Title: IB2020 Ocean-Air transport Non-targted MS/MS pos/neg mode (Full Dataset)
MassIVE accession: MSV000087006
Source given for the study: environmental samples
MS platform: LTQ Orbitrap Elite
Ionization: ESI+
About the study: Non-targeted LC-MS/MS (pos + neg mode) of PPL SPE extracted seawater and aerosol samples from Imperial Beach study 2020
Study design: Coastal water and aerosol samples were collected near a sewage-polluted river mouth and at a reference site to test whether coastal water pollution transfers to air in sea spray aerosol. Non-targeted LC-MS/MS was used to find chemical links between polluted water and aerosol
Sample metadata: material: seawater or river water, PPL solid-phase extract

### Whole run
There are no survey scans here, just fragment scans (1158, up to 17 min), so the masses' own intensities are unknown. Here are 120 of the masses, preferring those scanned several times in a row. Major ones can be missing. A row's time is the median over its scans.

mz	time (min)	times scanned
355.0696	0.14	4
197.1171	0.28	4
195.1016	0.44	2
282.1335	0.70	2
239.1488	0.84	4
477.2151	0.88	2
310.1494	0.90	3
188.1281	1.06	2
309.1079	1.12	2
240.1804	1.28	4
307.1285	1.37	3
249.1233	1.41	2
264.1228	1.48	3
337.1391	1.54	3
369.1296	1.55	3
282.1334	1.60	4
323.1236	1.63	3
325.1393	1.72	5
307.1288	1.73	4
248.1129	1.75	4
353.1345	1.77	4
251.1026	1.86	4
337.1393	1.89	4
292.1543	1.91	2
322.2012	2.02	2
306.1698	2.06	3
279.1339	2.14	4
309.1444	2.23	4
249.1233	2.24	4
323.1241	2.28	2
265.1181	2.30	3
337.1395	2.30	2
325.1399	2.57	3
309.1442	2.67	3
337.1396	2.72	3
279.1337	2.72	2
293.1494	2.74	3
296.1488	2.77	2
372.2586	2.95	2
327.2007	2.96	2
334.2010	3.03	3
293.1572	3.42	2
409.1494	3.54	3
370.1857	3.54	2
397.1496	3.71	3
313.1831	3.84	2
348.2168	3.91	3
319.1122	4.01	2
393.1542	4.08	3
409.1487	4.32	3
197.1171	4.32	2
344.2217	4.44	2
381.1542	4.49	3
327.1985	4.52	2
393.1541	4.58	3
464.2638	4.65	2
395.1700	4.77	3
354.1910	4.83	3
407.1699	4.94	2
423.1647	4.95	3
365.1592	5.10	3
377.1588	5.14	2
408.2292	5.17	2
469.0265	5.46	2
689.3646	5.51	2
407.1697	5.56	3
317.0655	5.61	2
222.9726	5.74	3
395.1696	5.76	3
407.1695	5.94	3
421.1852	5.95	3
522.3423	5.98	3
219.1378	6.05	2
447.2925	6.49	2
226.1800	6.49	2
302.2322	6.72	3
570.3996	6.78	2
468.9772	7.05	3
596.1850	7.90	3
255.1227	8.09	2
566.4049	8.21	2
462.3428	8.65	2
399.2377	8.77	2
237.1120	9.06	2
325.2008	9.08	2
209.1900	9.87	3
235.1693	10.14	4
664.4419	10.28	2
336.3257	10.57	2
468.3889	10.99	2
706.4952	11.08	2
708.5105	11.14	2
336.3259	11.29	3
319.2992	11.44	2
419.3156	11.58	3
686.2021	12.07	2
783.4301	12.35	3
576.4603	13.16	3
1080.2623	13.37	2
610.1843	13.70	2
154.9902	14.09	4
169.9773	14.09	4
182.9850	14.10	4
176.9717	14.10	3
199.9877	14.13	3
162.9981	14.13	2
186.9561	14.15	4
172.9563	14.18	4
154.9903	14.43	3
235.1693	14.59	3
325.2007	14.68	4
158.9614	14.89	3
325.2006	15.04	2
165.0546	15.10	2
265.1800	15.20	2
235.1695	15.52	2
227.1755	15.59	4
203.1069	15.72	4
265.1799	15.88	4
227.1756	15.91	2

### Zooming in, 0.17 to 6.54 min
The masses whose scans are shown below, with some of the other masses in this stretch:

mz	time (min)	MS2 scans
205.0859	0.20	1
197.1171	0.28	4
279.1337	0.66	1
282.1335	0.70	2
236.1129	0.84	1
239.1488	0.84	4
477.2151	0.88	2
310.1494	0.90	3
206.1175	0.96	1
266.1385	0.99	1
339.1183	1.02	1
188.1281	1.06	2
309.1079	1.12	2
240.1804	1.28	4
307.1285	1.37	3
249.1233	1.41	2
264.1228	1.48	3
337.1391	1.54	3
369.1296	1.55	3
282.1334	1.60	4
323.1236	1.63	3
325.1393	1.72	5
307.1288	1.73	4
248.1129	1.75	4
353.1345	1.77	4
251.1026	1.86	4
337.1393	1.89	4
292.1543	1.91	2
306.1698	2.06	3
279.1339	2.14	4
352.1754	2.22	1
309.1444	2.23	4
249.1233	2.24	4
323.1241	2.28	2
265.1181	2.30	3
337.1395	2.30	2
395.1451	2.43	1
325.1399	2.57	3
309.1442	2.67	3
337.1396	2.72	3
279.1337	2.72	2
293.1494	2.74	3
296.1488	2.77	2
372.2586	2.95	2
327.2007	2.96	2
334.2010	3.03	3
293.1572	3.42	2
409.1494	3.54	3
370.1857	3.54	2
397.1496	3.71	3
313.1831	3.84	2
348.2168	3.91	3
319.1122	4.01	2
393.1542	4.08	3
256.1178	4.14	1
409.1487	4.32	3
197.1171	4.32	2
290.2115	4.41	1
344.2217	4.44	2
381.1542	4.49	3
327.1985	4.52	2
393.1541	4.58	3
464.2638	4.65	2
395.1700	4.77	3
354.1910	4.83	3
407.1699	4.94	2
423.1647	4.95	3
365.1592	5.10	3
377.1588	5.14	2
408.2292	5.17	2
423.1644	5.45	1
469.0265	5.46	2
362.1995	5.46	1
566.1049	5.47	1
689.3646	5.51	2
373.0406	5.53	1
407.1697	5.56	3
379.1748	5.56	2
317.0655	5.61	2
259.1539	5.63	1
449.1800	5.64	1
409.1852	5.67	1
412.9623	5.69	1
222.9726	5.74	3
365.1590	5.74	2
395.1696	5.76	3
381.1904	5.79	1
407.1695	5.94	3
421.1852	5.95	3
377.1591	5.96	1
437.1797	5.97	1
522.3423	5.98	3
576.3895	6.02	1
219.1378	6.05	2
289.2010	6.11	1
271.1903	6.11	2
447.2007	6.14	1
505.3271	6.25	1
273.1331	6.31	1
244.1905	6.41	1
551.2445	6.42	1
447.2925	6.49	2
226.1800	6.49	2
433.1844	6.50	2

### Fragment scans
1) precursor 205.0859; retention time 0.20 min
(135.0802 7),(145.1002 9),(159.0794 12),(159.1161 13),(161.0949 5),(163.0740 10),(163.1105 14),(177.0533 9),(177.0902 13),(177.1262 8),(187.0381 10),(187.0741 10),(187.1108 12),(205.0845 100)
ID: The ion is C12H13O3+. (p = 0.97).
Fragment ions: 135.0802 = C9H11O+ loss of C3H2O2 | 159.0794 = C11H11O+ loss of CH2O2 | 161.0949 = C11H13O+ loss of CO2 | 163.0740 = C10H11O2+ loss of C2H2O | 177.0533 = C10H9O3+ loss of C2H4 | 177.0902 = C11H13O2+ loss of CO | 187.0741 = C12H11O2+ loss of H2O | 205.0845 = precursor

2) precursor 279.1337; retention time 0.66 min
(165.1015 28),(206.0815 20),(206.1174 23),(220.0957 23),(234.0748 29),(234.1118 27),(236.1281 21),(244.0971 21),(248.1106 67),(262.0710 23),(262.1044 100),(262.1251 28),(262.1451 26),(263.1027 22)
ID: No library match. No confident formula. Neutral losses: HNCO to 236.1281, CH3NO to 234.1118, C2H7N to 234.0748. Low-mass fragments fit 165.1015 C9H13N2O+.

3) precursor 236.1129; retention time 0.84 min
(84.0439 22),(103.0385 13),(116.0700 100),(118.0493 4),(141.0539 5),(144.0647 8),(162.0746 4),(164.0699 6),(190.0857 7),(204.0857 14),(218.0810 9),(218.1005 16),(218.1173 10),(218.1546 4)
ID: C9H18NO6+; most likely C9H17NO6 as [M+H]+. No structure assigned. (p = 0.95). Likely class: Carboxylic acids and derivatives.
Fragment ions: 84.0439 = C4H6NO+ loss of C5H12O5 | 103.0385 = C4H7O3+ loss of C5H11NO3 | 116.0700 = C5H10NO2+ loss of C4H8O4 | 141.0539 = C7H9O3+ | 144.0647 = C6H10NO3+ loss of C3H8O3 | 162.0746 = C6H12NO4+ loss of C3H6O2 | 164.0699 = C9H10NO2+ | 204.0857 = C8H14NO5+ loss of CH4O | 218.1005 = C9H16NO5+ loss of H2O
Structure candidates for C9H17NO6 [M+H]+, most likely first: COC(=O)CCC(N)C(=O)OCC(O)CO (in silico), p=14% | other, p=86%

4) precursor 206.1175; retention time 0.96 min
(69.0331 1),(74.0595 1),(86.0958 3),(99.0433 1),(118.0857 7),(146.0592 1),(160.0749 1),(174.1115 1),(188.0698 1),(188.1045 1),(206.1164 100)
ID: Tentative composition C12H16NO2+. (p = 0.80).
Fragment ions: 69.0331 = C4H5O+ loss of C8H11NO | 74.0595 = C3H8NO+ loss of C9H8O | 86.0958 = C5H12N+ loss of C7H4O2 | 99.0433 = C5H7O2+ loss of C7H9N | 118.0857 = C5H12NO2+ loss of C7H4 | 146.0592 = C9H8NO+ loss of C3H8O | 160.0749 = C10H10NO+ loss of C2H6O | 206.1164 = precursor

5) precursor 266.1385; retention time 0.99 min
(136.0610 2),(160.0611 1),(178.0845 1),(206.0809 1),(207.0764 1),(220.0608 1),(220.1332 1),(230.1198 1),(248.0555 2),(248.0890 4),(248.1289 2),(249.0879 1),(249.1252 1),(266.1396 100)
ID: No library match. No confident formula. Neutral losses: CH2O2 to 220.1332. Low-mass fragments fit 160.0611 C7H6N5+, 136.0610 C5H6N5+. Possible markers: 136.0610 (protonated adenine).

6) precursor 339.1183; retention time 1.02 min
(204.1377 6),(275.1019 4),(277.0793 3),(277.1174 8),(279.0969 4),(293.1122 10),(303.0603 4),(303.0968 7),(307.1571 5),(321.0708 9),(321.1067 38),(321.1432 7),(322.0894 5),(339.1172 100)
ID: C15H19N2O7+; most likely C15H18N2O7 as [M+H]+. No structure assigned. (p = 0.84).
Fragment ions: 204.1377 = C13H18NO+ loss of C2HNO6 | 275.1019 = C14H15N2O4+ loss of CH2O2 + H2O | 277.1174 = C14H17N2O4+ loss of CH2O3 | 279.0969 = C13H15N2O5+ loss of C2H4O2 | 293.1122 = C14H17N2O5+ loss of CH2O2 | 303.0968 = C15H15N2O5+ loss of 2 H2O | 321.1067 = C15H17N2O6+ loss of H2O | 339.1172 = precursor

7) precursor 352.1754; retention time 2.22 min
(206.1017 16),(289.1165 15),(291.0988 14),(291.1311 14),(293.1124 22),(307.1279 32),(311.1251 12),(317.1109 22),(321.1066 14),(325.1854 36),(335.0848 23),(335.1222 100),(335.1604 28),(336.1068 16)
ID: Likely metal adduct ion. (p = 0.83)

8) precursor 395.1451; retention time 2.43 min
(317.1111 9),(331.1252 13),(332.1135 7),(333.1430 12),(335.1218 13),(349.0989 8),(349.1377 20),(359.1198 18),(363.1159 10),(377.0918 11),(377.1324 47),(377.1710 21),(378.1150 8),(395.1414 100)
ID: Tentative composition C18H23N2O8+. This scan alone may not settle the call. (p = 0.82).
Fragment ions: 317.1111 = C16H17N2O5+ loss of C2H6O3 | 331.1252 = C14H21NO8+• | 333.1430 = C17H21N2O5+ loss of CH2O3 | 335.1218 = C16H19N2O6+ loss of C2H4O2 | 349.1377 = C17H21N2O6+ loss of CH2O2 | 377.1324 = C18H21N2O7+ loss of H2O | 395.1414 = precursor

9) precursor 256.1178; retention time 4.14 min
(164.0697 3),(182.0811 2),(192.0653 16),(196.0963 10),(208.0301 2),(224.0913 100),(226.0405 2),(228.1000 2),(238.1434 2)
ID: Likely calcium adduct ion: CaC9H23NO3Na+. (p = 0.58)

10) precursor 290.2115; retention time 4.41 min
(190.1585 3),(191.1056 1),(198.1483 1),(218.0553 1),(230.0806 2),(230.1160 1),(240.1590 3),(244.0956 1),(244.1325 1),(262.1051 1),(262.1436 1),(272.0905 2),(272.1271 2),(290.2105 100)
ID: The ion is C18H28NO2+. This scan alone may not settle the call.

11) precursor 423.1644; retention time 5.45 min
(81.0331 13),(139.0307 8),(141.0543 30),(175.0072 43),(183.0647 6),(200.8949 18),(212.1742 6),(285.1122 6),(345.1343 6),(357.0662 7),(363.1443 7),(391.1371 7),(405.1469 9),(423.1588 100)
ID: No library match. No confident formula. Neutral losses: CH4O to 391.1371. Low-mass fragments fit 141.0543 C7H9O3+, 81.0331 C5H5O+.

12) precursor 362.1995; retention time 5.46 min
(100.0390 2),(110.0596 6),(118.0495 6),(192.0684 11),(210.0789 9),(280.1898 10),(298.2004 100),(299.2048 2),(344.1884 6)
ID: Tentative composition C17H32NO5S+. This scan alone may not settle the call. (p = 0.79).
Fragment ions: 110.0596 = C6H8NO+ | 118.0495 = C4H8NO3+ | 192.0684 = C7H14NO3S+ loss of C10H18O2 | 210.0789 = C7H16NO4S+ loss of C10H16O | 280.1898 = C16H26NO3+ | 298.2004 = C16H28NO4+ loss of CH4OS | 344.1884 = C17H30NO4S+ loss of H2O

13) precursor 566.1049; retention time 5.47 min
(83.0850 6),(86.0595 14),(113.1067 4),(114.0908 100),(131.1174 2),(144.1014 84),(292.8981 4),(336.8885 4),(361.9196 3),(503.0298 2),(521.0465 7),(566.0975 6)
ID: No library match. No confident formula. Low-mass fragments fit 144.1014 C7H14NO2+, 114.0908 C6H12NO+, 86.0595 C4H8NO+, 83.0850 C6H11+.

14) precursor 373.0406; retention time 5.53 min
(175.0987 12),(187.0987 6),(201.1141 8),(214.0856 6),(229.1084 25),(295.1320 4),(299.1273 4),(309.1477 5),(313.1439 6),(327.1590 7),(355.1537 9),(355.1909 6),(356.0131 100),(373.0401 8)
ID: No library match. Tentative formulas, best first: C18H14ClN2O3S+ 0.14. Neutral losses: NH3 to 356.0131.

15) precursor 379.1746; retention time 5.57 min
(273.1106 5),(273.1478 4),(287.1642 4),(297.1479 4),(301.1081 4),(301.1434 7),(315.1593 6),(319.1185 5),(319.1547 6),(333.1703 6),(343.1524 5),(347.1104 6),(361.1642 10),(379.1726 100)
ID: C20H27O7+; most likely C20H26O7 as [M+H]+. No structure assigned.

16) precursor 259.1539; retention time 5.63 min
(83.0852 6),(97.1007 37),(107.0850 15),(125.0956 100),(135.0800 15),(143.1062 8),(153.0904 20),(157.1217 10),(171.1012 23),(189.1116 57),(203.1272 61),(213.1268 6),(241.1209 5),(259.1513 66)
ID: C13H23O5+; most likely C13H22O5 as [M+H]+. No structure assigned. (p = 0.70).
Fragment ions: 83.0852 = C6H11+ loss of C7H12O5 | 97.1007 = C7H13+ loss of C6H10O5 | 107.0850 = C8H11+ loss of C5H12O5 | 125.0956 = C8H13O+ loss of C5H10O4 | 135.0800 = C9H11O+ | 143.1062 = C8H15O2+ loss of C5H8O3 | 153.0904 = C9H13O2+ loss of C4H10O3 | 157.1217 = C9H17O2+ loss of C4H6O3 | 171.1012 = C9H15O3+ loss of C4H8O2 | 189.1116 = C9H17O4+ loss of C4H6O | 203.1272 = C10H19O4+ loss of C3H4O | 259.1513 = precursor

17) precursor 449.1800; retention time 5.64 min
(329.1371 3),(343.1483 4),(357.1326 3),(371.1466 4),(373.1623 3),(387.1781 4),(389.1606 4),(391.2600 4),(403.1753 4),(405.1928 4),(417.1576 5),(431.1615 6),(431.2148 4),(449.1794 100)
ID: Tentative composition C23H29O9+.

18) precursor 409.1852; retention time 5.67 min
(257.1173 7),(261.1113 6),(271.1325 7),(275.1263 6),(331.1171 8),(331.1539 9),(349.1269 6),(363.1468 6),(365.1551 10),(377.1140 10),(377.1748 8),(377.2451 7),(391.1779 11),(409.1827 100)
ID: Tentative composition C21H29O8+.

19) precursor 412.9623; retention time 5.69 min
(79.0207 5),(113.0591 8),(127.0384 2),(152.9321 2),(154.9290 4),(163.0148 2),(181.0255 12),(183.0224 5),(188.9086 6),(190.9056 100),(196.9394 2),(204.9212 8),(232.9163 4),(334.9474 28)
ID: Likely inorganic or metal-containing ion. (p = 0.80)

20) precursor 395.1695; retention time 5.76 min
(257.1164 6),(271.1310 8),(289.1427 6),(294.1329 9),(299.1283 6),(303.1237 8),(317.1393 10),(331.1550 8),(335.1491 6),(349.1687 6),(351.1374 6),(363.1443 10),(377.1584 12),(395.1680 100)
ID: Tentative composition C20H27O8+.

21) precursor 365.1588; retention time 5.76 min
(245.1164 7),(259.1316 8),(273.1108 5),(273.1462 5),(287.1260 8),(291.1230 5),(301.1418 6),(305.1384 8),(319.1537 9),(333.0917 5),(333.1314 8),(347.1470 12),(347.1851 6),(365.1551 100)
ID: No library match. No confident formula. Neutral losses: H2O to 347.1470, CH4O to 333.1314, CH2O2 + H2O to 301.1418.

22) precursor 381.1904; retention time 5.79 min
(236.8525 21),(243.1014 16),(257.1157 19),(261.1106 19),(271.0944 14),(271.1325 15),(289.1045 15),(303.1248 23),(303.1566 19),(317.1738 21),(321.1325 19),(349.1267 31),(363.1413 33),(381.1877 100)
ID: C20H29O7+; most likely C20H28O7 as [M+H]+. No structure assigned.

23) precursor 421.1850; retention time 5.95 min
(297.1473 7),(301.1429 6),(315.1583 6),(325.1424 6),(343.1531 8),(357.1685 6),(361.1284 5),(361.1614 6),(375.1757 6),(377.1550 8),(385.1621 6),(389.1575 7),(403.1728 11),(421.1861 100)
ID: C22H29O8+; most likely C22H28O8 as [M+H]+. No structure assigned. (p = 0.88).
Fragment ions: 297.1473 = C19H21O3+ loss of C3H8O5 | 301.1429 = C18H21O4+ loss of C4H8O4 | 315.1583 = C19H23O4+ loss of C3H6O4 | 325.1424 = C20H21O4+ | 343.1531 = C20H23O5+ loss of C2H6O3 | 357.1685 = C21H25O5+ loss of CH2O2 + H2O | 385.1621 = C22H25O6+ loss of 2 H2O | 389.1575 = C21H25O7+ loss of CH4O | 403.1728 = C22H27O7+ loss of H2O | 421.1861 = precursor

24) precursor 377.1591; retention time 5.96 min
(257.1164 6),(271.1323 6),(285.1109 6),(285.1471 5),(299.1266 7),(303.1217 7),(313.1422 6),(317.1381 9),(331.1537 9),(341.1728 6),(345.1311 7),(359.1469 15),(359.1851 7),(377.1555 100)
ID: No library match. No confident formula. Neutral losses: H2O to 359.1469, CH4O to 345.1311, CH2O2 + H2O to 313.1422.

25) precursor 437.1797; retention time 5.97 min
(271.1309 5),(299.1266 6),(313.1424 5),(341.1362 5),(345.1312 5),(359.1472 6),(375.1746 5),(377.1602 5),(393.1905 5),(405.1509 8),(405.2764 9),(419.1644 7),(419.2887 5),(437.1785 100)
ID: Tentative composition C22H29O9+. This scan alone may not settle the call. (p = 0.79).
Fragment ions: 271.1309 = C17H19O3+ loss of C5H10O6 | 299.1266 = C18H19O4+ loss of C4H10O5 | 313.1424 = C19H21O4+ loss of C3H8O5 | 341.1362 = C20H21O5+ | 345.1312 = C19H21O6+ loss of C3H8O3 | 359.1472 = C20H23O6+ loss of C2H6O3 | 437.1785 = precursor

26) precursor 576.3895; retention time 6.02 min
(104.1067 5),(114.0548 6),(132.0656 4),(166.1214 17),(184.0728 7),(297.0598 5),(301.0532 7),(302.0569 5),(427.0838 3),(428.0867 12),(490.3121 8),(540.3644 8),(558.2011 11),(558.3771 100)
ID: Tentative composition C33H54NO7+. (p = 0.76).
Fragment ions: 104.1067 = C5H14NO+ | 114.0548 = C5H8NO2+ | 132.0656 = C5H10NO3+ | 166.1214 = C10H16NO+ | 540.3644 = C33H50NO5+ loss of 2 H2O | 558.3771 = C33H52NO6+ loss of H2O

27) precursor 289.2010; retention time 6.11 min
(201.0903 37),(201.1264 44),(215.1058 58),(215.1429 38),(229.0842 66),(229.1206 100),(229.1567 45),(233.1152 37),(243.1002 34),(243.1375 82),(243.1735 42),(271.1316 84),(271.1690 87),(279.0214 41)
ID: The ion is C15H29O5+. Another ion of the same compound would help confirm this.

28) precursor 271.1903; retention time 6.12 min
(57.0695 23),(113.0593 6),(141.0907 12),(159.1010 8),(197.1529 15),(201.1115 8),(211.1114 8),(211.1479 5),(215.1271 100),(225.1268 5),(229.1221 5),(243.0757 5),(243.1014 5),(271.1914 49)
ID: C15H27O4+; most likely C15H26O4 as [M+H]+. No structure assigned. (p = 0.85).
Fragment ions: 57.0695 = C4H9+ | 113.0593 = C6H9O2+ loss of C9H18O2 | 141.0907 = C8H13O2+ loss of C7H14O2 | 159.1010 = C8H15O3+ loss of C7H12O | 197.1529 = C12H21O2+ loss of C3H6O2 | 201.1115 = C10H17O4+ loss of C5H10 | 215.1271 = C11H19O4+ loss of C4H8 | 271.1914 = precursor

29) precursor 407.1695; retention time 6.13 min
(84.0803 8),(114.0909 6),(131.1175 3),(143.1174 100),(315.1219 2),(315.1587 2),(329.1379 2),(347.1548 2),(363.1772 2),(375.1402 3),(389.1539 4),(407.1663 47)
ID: The ion is C21H27O8+. This scan alone may not settle the call. Some main peaks are unassigned, so the spectrum may be mixed.

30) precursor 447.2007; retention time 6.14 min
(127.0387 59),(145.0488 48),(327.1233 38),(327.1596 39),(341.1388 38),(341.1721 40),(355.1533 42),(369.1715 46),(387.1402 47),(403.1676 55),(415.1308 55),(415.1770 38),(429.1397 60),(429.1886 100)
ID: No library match. No confident formula. Neutral losses: H2O to 429.1886. Low-mass fragments fit 145.0488 C6H9O4+, 127.0387 C6H7O3+.

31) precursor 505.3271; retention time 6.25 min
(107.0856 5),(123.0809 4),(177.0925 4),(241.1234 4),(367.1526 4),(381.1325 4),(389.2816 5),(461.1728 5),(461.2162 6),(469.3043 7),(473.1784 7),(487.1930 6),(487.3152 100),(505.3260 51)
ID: Tentative composition C28H45N2O6+. (p = 0.63).
Fragment ions: 107.0856 = C8H11+ | 469.3043 = C28H41N2O4+ loss of 2 H2O | 487.3152 = C28H43N2O5+ loss of H2O | 505.3260 = precursor

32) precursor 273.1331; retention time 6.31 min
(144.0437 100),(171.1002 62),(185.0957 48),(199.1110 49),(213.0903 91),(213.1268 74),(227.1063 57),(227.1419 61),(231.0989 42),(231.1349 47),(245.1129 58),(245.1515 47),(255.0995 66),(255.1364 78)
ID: Tentative composition C13H21O6+. This spectrum alone may not be enough to confirm it.

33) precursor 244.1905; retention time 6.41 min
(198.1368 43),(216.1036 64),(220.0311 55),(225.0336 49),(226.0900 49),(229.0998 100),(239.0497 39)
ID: The ion is C13H26NO3+. This scan alone may not settle the call.

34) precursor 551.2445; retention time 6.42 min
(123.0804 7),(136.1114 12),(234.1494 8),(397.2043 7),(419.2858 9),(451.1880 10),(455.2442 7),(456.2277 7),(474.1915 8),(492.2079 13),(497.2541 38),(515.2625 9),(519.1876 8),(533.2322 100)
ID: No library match. No confident formula. Neutral losses: H2O to 533.2322. Low-mass fragments fit 136.1114 C9H14N+.

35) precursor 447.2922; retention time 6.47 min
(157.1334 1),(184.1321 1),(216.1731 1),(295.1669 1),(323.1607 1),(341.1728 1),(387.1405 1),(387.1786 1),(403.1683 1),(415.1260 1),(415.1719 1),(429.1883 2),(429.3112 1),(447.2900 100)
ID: Tentative composition C21H44NaO8+. Another ion of the same compound would help confirm this.

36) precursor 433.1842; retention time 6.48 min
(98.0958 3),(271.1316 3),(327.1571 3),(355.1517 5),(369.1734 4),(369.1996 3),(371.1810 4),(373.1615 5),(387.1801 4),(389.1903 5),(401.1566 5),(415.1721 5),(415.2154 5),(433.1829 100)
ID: The ion is C23H29O8+. This scan alone may not settle the call.

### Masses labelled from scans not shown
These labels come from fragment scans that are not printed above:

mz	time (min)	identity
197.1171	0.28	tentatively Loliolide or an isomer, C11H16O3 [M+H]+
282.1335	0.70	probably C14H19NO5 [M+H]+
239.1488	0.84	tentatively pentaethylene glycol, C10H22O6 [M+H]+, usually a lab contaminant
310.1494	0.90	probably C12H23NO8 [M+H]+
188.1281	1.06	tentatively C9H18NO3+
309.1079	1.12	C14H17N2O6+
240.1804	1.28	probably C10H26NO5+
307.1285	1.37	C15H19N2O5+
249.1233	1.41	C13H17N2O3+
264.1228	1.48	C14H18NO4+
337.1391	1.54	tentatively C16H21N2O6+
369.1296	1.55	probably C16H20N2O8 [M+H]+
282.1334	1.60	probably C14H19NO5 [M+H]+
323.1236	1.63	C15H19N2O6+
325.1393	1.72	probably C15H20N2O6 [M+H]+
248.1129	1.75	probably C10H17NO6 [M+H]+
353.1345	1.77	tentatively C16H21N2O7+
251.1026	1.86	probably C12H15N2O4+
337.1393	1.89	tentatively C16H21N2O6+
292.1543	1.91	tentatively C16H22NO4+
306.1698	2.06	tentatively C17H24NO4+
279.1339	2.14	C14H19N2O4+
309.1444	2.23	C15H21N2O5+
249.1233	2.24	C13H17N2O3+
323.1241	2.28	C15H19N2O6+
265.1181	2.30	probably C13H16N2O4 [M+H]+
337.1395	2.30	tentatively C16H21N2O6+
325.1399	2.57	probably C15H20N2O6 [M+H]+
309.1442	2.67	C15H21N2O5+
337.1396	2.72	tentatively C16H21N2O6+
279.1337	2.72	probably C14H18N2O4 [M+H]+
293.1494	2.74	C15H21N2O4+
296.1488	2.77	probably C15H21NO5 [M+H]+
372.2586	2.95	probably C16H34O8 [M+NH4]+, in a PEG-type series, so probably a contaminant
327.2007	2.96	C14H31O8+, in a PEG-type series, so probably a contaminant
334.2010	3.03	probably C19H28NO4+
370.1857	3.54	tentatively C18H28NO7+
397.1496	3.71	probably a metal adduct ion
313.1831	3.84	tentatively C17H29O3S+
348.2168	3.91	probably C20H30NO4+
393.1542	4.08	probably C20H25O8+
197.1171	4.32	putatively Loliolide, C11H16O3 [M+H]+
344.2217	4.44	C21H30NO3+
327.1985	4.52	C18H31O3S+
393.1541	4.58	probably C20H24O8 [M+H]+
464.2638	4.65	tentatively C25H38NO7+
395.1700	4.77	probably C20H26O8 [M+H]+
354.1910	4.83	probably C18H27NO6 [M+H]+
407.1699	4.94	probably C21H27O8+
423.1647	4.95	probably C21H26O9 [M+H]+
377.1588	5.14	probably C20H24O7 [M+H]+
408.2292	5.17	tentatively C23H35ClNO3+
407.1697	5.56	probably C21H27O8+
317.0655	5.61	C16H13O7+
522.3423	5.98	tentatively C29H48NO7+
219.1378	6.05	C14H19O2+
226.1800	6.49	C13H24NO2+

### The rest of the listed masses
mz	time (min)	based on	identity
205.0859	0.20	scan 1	C12H13O3+
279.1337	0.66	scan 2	not assigned
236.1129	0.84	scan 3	probably C9H17NO6 [M+H]+
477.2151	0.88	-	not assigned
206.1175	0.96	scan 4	tentatively C12H16NO2+
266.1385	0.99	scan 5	not assigned
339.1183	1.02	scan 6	probably C15H18N2O7 [M+H]+
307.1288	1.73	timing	probably [M+H-H2O]+ of the molecule that gives 325.1393 (C15H20N2O6)
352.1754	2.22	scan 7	probably a metal adduct ion
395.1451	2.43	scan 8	tentatively C18H23N2O8+
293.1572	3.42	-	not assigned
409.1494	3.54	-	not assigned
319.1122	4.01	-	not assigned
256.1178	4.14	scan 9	probably a calcium adduct ion
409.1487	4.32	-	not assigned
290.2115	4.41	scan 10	probably C18H28NO2+
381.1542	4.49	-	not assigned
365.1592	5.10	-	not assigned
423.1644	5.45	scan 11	not assigned
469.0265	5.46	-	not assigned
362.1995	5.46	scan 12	tentatively C17H32NO5S+
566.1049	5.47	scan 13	not assigned
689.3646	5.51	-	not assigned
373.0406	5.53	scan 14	not assigned
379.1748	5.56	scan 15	probably C20H26O7 [M+H]+
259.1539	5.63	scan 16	probably C13H22O5 [M+H]+
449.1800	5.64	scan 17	tentatively C23H29O9+
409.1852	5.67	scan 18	tentatively C21H29O8+
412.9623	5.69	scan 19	probably an inorganic or metal-containing ion
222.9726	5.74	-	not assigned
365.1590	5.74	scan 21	not assigned
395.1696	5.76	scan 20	tentatively C20H27O8+
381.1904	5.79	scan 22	probably C20H28O7 [M+H]+
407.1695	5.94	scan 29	probably C21H27O8+ (the spectrum may be mixed)
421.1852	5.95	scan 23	probably C22H28O8 [M+H]+
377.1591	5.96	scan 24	not assigned
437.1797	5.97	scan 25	tentatively C22H29O9+
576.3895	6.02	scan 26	tentatively C33H54NO7+
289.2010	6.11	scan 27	probably C15H29O5+
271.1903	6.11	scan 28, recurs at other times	probably C15H26O4 [M+H]+ (perhaps background, or a peak's tail)
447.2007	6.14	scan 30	not assigned
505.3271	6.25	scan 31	tentatively C28H45N2O6+
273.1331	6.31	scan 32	tentatively C13H21O6+
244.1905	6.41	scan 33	probably C13H26NO3+
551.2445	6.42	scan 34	not assigned
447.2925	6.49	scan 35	tentatively C21H44NaO8+
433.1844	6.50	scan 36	probably C23H29O8+

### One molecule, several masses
- At 1.72 min, 2 masses probably come from one molecule, C15H20N2O6: 325.1393 [M+H]+ and 307.1288 [M+H-H2O]+.